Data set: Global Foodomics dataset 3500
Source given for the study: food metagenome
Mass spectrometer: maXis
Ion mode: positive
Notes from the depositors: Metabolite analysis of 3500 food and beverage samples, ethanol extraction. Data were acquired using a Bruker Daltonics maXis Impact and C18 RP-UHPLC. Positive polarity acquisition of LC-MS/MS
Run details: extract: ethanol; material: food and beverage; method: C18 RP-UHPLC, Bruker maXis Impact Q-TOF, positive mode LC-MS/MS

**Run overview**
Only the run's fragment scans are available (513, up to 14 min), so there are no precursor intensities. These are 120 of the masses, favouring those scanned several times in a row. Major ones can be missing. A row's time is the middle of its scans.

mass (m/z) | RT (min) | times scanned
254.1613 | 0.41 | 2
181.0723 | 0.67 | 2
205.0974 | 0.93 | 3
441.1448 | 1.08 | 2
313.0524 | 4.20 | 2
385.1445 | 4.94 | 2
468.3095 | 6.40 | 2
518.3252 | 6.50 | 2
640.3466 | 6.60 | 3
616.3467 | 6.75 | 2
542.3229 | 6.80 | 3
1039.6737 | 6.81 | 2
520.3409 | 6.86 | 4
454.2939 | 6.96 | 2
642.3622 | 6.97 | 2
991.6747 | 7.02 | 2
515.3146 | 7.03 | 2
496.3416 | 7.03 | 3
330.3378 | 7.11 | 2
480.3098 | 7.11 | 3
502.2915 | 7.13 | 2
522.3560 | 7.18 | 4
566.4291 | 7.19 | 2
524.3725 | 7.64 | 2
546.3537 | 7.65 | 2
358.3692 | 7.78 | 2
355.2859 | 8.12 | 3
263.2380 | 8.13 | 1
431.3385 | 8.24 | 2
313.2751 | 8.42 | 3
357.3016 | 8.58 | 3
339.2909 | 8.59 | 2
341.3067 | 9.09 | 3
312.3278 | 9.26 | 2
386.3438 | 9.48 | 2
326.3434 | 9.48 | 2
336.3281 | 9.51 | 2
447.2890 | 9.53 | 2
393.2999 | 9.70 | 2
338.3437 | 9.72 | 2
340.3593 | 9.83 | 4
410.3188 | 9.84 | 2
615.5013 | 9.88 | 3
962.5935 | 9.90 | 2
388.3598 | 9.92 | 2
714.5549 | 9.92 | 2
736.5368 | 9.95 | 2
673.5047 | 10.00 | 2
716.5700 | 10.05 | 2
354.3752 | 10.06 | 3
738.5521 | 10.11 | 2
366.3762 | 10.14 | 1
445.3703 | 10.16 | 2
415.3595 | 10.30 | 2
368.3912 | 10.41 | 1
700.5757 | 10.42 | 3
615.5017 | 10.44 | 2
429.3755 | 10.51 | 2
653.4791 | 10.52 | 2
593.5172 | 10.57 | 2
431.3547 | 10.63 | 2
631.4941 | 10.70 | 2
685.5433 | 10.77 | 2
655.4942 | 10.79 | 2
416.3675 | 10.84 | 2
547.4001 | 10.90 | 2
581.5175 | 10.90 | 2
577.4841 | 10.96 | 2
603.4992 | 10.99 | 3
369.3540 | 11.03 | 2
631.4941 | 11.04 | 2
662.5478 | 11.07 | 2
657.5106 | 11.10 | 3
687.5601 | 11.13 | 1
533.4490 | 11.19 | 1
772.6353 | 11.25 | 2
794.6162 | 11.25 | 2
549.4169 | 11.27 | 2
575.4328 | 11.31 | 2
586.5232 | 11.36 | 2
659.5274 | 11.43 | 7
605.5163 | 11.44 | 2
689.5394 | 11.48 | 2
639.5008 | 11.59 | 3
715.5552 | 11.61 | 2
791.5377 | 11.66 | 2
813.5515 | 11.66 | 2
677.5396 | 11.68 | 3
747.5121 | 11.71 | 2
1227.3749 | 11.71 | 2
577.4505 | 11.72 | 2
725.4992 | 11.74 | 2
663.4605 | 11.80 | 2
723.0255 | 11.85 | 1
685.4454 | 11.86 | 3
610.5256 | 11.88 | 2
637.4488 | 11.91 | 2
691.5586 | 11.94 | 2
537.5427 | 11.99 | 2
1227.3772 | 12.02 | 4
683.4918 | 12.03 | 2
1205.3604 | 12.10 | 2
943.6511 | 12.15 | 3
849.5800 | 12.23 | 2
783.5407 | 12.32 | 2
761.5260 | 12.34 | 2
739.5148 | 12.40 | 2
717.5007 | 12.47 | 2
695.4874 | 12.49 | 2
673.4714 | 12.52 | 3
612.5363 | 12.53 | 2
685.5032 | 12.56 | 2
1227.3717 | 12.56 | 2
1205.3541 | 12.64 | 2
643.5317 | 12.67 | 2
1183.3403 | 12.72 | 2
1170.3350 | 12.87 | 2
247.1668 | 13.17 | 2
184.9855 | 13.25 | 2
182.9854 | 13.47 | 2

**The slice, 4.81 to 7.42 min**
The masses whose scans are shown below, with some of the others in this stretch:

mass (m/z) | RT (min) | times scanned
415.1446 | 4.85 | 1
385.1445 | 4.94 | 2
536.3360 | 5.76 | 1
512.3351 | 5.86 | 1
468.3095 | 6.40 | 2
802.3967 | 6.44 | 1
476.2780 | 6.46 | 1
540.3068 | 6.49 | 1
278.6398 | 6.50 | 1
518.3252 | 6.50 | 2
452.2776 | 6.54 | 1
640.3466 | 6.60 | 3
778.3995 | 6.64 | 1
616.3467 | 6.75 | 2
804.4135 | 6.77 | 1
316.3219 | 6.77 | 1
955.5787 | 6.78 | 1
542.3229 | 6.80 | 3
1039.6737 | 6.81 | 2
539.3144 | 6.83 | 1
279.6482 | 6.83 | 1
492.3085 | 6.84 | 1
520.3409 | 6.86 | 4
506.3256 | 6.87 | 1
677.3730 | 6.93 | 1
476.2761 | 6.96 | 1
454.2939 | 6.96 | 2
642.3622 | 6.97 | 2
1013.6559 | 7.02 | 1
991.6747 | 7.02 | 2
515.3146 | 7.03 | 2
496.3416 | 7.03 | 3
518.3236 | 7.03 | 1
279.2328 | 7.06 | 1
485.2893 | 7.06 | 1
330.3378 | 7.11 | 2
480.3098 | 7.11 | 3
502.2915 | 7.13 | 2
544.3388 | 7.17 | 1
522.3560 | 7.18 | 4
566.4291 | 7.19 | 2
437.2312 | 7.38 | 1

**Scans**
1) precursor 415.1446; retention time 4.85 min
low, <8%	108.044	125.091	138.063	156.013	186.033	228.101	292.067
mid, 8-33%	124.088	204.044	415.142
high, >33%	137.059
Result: Formula candidates: C20H23N4O4S+, score 0.44.

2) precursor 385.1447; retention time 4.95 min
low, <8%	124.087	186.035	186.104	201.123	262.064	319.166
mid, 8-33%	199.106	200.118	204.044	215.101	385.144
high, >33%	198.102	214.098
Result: Ion C18H21N6O2S+, likely [M+H]+ of C18H20N6O2S; structure open.

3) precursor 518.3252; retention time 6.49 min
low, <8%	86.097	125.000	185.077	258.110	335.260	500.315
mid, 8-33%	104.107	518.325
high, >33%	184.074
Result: LPC 18:3, C26H48NO7P, [M+H]+; lysophosphatidylcholine by its class-specific fragments. The chain is known only by its carbons and double bonds.
Assigned peaks:
- 104.107 = C5H14NO+
- 125.000 = C2H6O4P+
- 184.074 = C5H15NO4P+
- 518.325 = C26H49NO7P+ (precursor)

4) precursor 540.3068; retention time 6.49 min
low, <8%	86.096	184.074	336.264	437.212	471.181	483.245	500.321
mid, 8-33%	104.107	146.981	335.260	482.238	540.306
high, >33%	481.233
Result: Elutes with scan 3, and the two masses fit one molecule, C26H48NO7P, as [M+H]+ there and [M+Na]+ here. The ion is then C26H48NNaO7P+.
Assigned peaks:
- 86.096 = C5H12N+
- 104.107 = C5H14NO+
- 146.981 = C2H5NaO4P+
- 335.260 = C21H35O3+
- 481.233 = C23H39NaO7P+
- 540.306 = C26H48NNaO7P+ (precursor)

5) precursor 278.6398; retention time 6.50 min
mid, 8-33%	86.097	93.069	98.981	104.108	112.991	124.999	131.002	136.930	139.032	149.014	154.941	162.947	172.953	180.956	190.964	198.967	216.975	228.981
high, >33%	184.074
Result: No confident match or formula.

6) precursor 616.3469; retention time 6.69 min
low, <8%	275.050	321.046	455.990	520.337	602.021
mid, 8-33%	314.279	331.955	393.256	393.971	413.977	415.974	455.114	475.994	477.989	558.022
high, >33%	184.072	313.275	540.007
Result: Ion formula probably C27H55NO12P+.

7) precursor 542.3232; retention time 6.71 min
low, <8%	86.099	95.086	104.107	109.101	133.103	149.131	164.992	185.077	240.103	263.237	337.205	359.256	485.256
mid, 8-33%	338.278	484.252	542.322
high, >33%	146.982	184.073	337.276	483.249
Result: Ion C26H50NNaO7P+, likely [M+Na]+ of C26H50NO7P; structure open. Likely class: Glycerophospholipids.
Assigned peaks:
- 95.086 = C7H11+
- 104.107 = C5H14NO+
- 146.982 = C2H5NaO4P+
- 164.992 = C2H7NaO5P+
- 240.103 = C15H14NO2+
- 337.276 = C21H37O3+
- 483.249 = C23H41NaO7P+
- 542.322 = C26H50NNaO7P+ (precursor)

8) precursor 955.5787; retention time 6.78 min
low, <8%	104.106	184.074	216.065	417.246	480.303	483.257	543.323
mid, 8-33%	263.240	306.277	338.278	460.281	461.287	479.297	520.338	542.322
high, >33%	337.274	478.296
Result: Ion formula probably C46H89N2O14P2+. Likely class: Glycerophospholipids.
Assigned peaks:
- 337.274 = C21H37O3+

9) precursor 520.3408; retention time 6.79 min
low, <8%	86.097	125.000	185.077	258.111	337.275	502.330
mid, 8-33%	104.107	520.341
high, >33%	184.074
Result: Comes out with scan 7, and together they fit one molecule, C26H50NO7P, as [M+Na]+ there and [M+H]+ here. Lipid: LPC 18:2 (C26H50NO7P, [M+H]+). Double-bond position and branching are not determined.
Assigned peaks:
- 104.107 = C5H14NO+
- 125.000 = C2H6O4P+
- 184.074 = C5H15NO4P+
- 502.330 = C26H49NO6P+
- 520.341 = C26H51NO7P+ (precursor)

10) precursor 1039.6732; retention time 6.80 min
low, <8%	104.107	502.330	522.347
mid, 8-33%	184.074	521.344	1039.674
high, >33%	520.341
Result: Appears at about the same time as scan 9, and the two masses fit one molecule, C26H50NO7P, as [M+H]+ there and [2M+H]+ here. The ion is then C52H101N2O14P2+.

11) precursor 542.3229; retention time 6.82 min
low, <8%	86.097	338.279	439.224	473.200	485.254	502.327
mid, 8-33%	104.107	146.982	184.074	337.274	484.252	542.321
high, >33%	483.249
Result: Elutes with scan 9, and together they fit one molecule, C26H50NO7P, as [M+H]+ there and [M+Na]+ here. So this ion is probably C26H50NNaO7P+.
Assigned peaks:
- 104.107 = C5H14NO+
- 146.982 = C2H5NaO4P+
- 483.249 = C23H41NaO7P+

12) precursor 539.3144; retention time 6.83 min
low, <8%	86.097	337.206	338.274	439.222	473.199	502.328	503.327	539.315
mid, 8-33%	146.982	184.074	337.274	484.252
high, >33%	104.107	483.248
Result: Ion formula probably C27H49NaO7P+. Another ion of the same compound would help confirm this.
Assigned peaks:
- 146.982 = C2H5NaO4P+
- 483.248 = C23H41NaO7P+
- 539.315 = C27H49NaO7P+ (precursor)

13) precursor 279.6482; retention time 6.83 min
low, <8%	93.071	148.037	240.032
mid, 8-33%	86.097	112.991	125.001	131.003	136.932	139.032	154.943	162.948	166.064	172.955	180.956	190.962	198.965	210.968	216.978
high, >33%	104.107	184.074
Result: Likely inorganic or metal-containing ion. A better scan would help confirm this.

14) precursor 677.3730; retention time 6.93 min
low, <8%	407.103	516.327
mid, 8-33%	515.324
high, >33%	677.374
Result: Ion formula probably C31H58NaO14+.

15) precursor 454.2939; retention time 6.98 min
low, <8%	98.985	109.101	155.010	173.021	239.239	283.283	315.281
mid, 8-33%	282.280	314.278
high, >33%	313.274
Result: LPE 16:0, C21H44NO7P, [M+H]+; lysophosphatidylethanolamine by its class-specific fragments. Branching and the place of the chain on the backbone are not determined.
Assigned peaks:
- 155.010 = C3H8O5P+
- 282.280 = C18H36NO+
- 313.274 = C19H37O3+

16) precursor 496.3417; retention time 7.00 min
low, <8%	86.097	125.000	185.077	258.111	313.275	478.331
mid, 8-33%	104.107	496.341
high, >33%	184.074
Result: Lipid: LPC 16:0 (C24H50NO7P, [M+H]+). Branching and the place of the chain on the backbone are not determined.
Assigned peaks:
- 86.097 = C5H12N+
- 104.107 = C5H14NO+
- 125.000 = C2H6O4P+
- 184.074 = C5H15NO4P+
- 313.275 = C19H37O3+
- 478.331 = C24H49NO6P+
- 496.341 = C24H51NO7P+ (precursor)

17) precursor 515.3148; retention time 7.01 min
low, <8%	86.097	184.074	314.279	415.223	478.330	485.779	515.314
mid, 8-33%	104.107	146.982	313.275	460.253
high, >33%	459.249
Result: Neutral losses: C4H8 to 459.249. Small ions: 104.107 C5H14NO+. Often a marker: 104.107 (choline); isomers are possible.

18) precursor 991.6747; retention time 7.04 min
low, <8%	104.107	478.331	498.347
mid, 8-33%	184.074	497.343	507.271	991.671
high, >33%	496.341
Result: Elutes with scan 16, and the two masses fit one molecule, C24H50NO7P, as [M+H]+ there and [2M+H]+ here. The ion is then C48H101N2O14P2+.
Assigned peaks:
- 104.107 = C5H14NO+
- 184.074 = C5H15NO4P+
- 991.671 = C48H101N2O14P2+ (precursor)

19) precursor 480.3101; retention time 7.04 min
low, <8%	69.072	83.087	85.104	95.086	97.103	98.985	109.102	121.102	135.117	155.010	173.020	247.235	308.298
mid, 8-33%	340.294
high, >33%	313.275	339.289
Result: [M+H]+ of LPE 18:1, C23H46NO7P (rule-based lipid annotation).
Assigned peaks:
- 95.086 = C7H11+
- 121.102 = C9H13+
- 135.117 = C10H15+
- 155.010 = C3H8O5P+
- 173.020 = C3H10O6P+
- 308.298 = C20H38NO+
- 313.275 = C19H37O3+
- 339.289 = C21H39O3+

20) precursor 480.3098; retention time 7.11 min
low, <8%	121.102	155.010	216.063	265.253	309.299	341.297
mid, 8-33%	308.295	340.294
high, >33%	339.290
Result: Level 3: LPE 18:1 | C23H46NO7P | [M+H]+. The chain is known only by its carbons and double bonds.
Assigned peaks:
- 308.295 = C20H38NO+
- 339.290 = C21H39O3+

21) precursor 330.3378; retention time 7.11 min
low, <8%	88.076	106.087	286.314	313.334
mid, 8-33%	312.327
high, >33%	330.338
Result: Ion formula C20H44NO2+; adduct and structure open.
Assigned peaks:
- 312.327 = C20H42NO+
- 330.338 = C20H44NO2+ (precursor)

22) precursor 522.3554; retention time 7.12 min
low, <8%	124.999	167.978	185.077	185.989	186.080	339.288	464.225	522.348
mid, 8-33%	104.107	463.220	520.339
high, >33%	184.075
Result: Lipid: LPC 18:1 (C26H52NO7P, [M+H]+). The chain is known only by its carbons and double bonds.
Assigned peaks:
- 104.107 = C5H14NO+
- 124.999 = C2H6O4P+
- 184.075 = C5H15NO4P+

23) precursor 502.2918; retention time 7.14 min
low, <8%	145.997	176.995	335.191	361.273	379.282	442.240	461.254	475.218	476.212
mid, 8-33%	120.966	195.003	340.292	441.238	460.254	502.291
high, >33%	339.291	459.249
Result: Comes out with scan 19, and together they fit one molecule, C23H46NO7P, as [M+H]+ there and [M+Na]+ here. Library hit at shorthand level: LPE 18:1 | C23H46NO7P | [M+Na]+. Class: lysophosphatidylethanolamine.
Assigned peaks:
- 145.997 = C2H6NNaO3P+
- 195.003 = C3H9NaO6P+
- 339.291 = C21H39O3+
- 361.273 = C21H38NaO3+
- 379.282 = C21H40NaO4+
- 441.238 = C21H39NaO6P+
- 459.249 = C21H41NaO7P+
- 502.291 = C23H46NNaO7P+ (precursor)

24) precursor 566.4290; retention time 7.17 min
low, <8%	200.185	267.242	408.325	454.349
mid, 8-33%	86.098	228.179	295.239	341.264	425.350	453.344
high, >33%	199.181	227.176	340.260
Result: Ion C30H56N5O5+, likely [M+H]+ of C30H55N5O5; structure open. Likely class: Carboxylic acids and derivatives.
Structure candidates for C30H55N5O5 [M+H]+, most likely first:
- CC(C)CC1NC(=O)C(CC(C)C)NC(=O)C(CC(C)C)NC(=O)C(CC(C)C)NC(=O)C(CC(C)C)NC1=O (0.19)
- Viscumamide, CCC(C)C1NC(=O)C(CC(C)C)NC(=O)C(C(C)CC)NC(=O)C(CC(C)C)NC(=O)C(CC(C)C)NC1=O (0.13)
- Clavatustide C, CCC(C)C1NC(=O)C(CC(C)C)NC(=O)C(CC(C)C)NC(=O)C(CC(C)C)NC(=O)C(C(C)CC)NC1=O (0.07)
- Cyclo-(L-Ile-Leu-Leu-Leu-Leu), CCC(C)C1NC(=O)C(CC(C)C)NC(=O)C(CC(C)C)NC(=O)C(CC(C)C)NC(=O)C(CC(C)C)NC1=O (0.07)
- something else (0.54)
Assigned peaks:
- 86.098 = C5H12N+
- 199.181 = C11H23N2O+
- 227.176 = C12H23N2O2+
- 295.239 = C17H31N2O2+
- 340.260 = C18H34N3O3+
- 425.350 = C23H45N4O3+
- 453.344 = C24H45N4O4+

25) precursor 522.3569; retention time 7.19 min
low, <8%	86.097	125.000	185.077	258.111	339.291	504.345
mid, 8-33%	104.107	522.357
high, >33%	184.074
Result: Level 3: LPC 18:1 | C26H52NO7P | [M+H]+. Double-bond position and branching are not determined.
Assigned peaks:
- 86.097 = C5H12N+
- 104.107 = C5H14NO+
- 125.000 = C2H6O4P+
- 184.074 = C5H15NO4P+
- 522.357 = C26H53NO7P+ (precursor)

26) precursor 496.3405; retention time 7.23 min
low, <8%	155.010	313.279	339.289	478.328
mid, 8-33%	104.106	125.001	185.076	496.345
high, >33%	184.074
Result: LPC 16:0, C24H50NO7P, [M+H]+; lysophosphatidylcholine by its class-specific fragments. The spectrum gives chain length, not branching or attachment site.
Assigned peaks:
- 104.106 = C5H14NO+
- 125.001 = C2H6O4P+
- 155.010 = C3H8O5P+
- 184.074 = C5H15NO4P+
- 339.289 = C21H39O3+
- 478.328 = C24H49NO6P+
- 496.345 = C24H51NO7P+ (precursor)

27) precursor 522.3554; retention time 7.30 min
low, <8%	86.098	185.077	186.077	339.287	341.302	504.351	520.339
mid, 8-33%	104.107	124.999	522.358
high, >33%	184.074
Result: LPC 18:1, C26H52NO7P, [M+H]+; lysophosphatidylcholine by its class-specific fragments. Double-bond position and branching are not determined.
Assigned peaks:
- 104.107 = C5H14NO+
- 124.999 = C2H6O4P+
- 184.074 = C5H15NO4P+
- 522.358 = C26H53NO7P+ (precursor)

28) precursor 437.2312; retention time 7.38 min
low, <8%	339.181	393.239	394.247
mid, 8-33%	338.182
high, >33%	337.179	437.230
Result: Ion formula probably C25H34NaO5+.
Assigned peaks:
- 393.239 = C24H34NaO3+
- 437.230 = C25H34NaO5+ (precursor)

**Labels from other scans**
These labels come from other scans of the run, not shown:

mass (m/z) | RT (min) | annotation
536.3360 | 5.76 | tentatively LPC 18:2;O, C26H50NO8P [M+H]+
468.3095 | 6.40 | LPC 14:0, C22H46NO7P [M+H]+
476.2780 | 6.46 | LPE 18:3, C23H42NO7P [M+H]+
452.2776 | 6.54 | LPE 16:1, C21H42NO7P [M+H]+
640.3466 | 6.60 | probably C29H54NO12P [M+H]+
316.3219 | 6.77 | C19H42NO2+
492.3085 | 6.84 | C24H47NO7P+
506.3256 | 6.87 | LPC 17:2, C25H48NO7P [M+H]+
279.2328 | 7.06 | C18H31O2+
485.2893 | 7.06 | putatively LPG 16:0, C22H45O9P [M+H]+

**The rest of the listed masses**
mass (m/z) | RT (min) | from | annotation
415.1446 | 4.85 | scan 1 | unknown
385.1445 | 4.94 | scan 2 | probably C18H20N6O2S [M+H]+
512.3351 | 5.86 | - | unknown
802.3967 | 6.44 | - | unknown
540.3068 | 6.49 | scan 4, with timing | probably [M+Na]+ of the molecule that gives 518.3252 (LPC 18:3)
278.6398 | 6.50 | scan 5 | unknown
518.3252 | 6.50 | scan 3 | LPC 18:3, C26H48NO7P [M+H]+
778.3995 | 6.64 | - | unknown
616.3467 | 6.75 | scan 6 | tentatively C27H55NO12P+
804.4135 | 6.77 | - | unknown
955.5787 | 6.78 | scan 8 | tentatively C46H89N2O14P2+
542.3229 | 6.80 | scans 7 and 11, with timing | probably [M+Na]+ of the molecule that gives 520.3409 (LPC 18:2)
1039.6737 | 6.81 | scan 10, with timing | probably [2M+H]+ of the molecule that gives 520.3409 (LPC 18:2)
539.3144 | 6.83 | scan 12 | tentatively C27H49NaO7P+
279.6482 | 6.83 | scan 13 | probably an inorganic or metal-containing ion
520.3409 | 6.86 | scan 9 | LPC 18:2, C26H50NO7P [M+H]+
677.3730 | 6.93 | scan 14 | tentatively C31H58NaO14+
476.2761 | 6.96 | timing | probably [M+Na]+ of the molecule that gives 454.2939 (LPE 16:0)
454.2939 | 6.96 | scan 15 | LPE 16:0, C21H44NO7P [M+H]+
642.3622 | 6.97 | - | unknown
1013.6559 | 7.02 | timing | probably [2M+Na]+ of the molecule that gives 496.3416 (LPC 16:0)
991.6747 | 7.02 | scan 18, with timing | probably [2M+H]+ of the molecule that gives 496.3416 (LPC 16:0)
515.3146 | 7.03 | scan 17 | unknown
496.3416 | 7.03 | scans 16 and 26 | LPC 16:0, C24H50NO7P [M+H]+
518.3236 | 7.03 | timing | probably [M+Na]+ of the molecule that gives 496.3416 (LPC 16:0)
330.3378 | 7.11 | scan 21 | C20H44NO2+
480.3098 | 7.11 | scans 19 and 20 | LPE 18:1, C23H46NO7P [M+H]+
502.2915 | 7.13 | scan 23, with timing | probably [M+Na]+ of the molecule that gives 480.3098 (LPE 18:1)
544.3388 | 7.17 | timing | probably [M+Na]+ of the molecule that gives 522.3560 (LPC 18:1)
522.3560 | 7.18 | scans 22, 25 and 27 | LPC 18:1, C26H52NO7P [M+H]+
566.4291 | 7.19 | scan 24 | probably C30H55N5O5 [M+H]+
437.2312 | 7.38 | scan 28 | tentatively C25H34NaO5+

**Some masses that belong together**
- At 6.50 min, 2 masses probably come from one molecule, LPC 18:3 (C26H48NO7P): 518.3252 [M+H]+ and 540.3068 [M+Na]+.
- At 6.86 min, 3 masses probably come from one molecule, LPC 18:2 (C26H50NO7P): 520.3409 [M+H]+, 542.3229 [M+Na]+ and 1039.6737 [2M+H]+.
- At 6.96 min, 2 masses probably come from one molecule, LPE 16:0 (C21H44NO7P): 454.2939 [M+H]+ and 476.2761 [M+Na]+.
- At 7.03 min, 4 masses probably come from one molecule, LPC 16:0 (C24H50NO7P): 496.3416 [M+H]+, 518.3236 [M+Na]+, 991.6747 [2M+H]+ and 1013.6559 [2M+Na]+.
- At 7.11 min, 2 masses probably come from one molecule, LPE 18:1 (C23H46NO7P): 480.3098 [M+H]+ and 502.2915 [M+Na]+.
- At 7.18 min, 2 masses probably come from one molecule, LPC 18:1 (C26H52NO7P): 522.3560 [M+H]+ and 544.3388 [M+Na]+.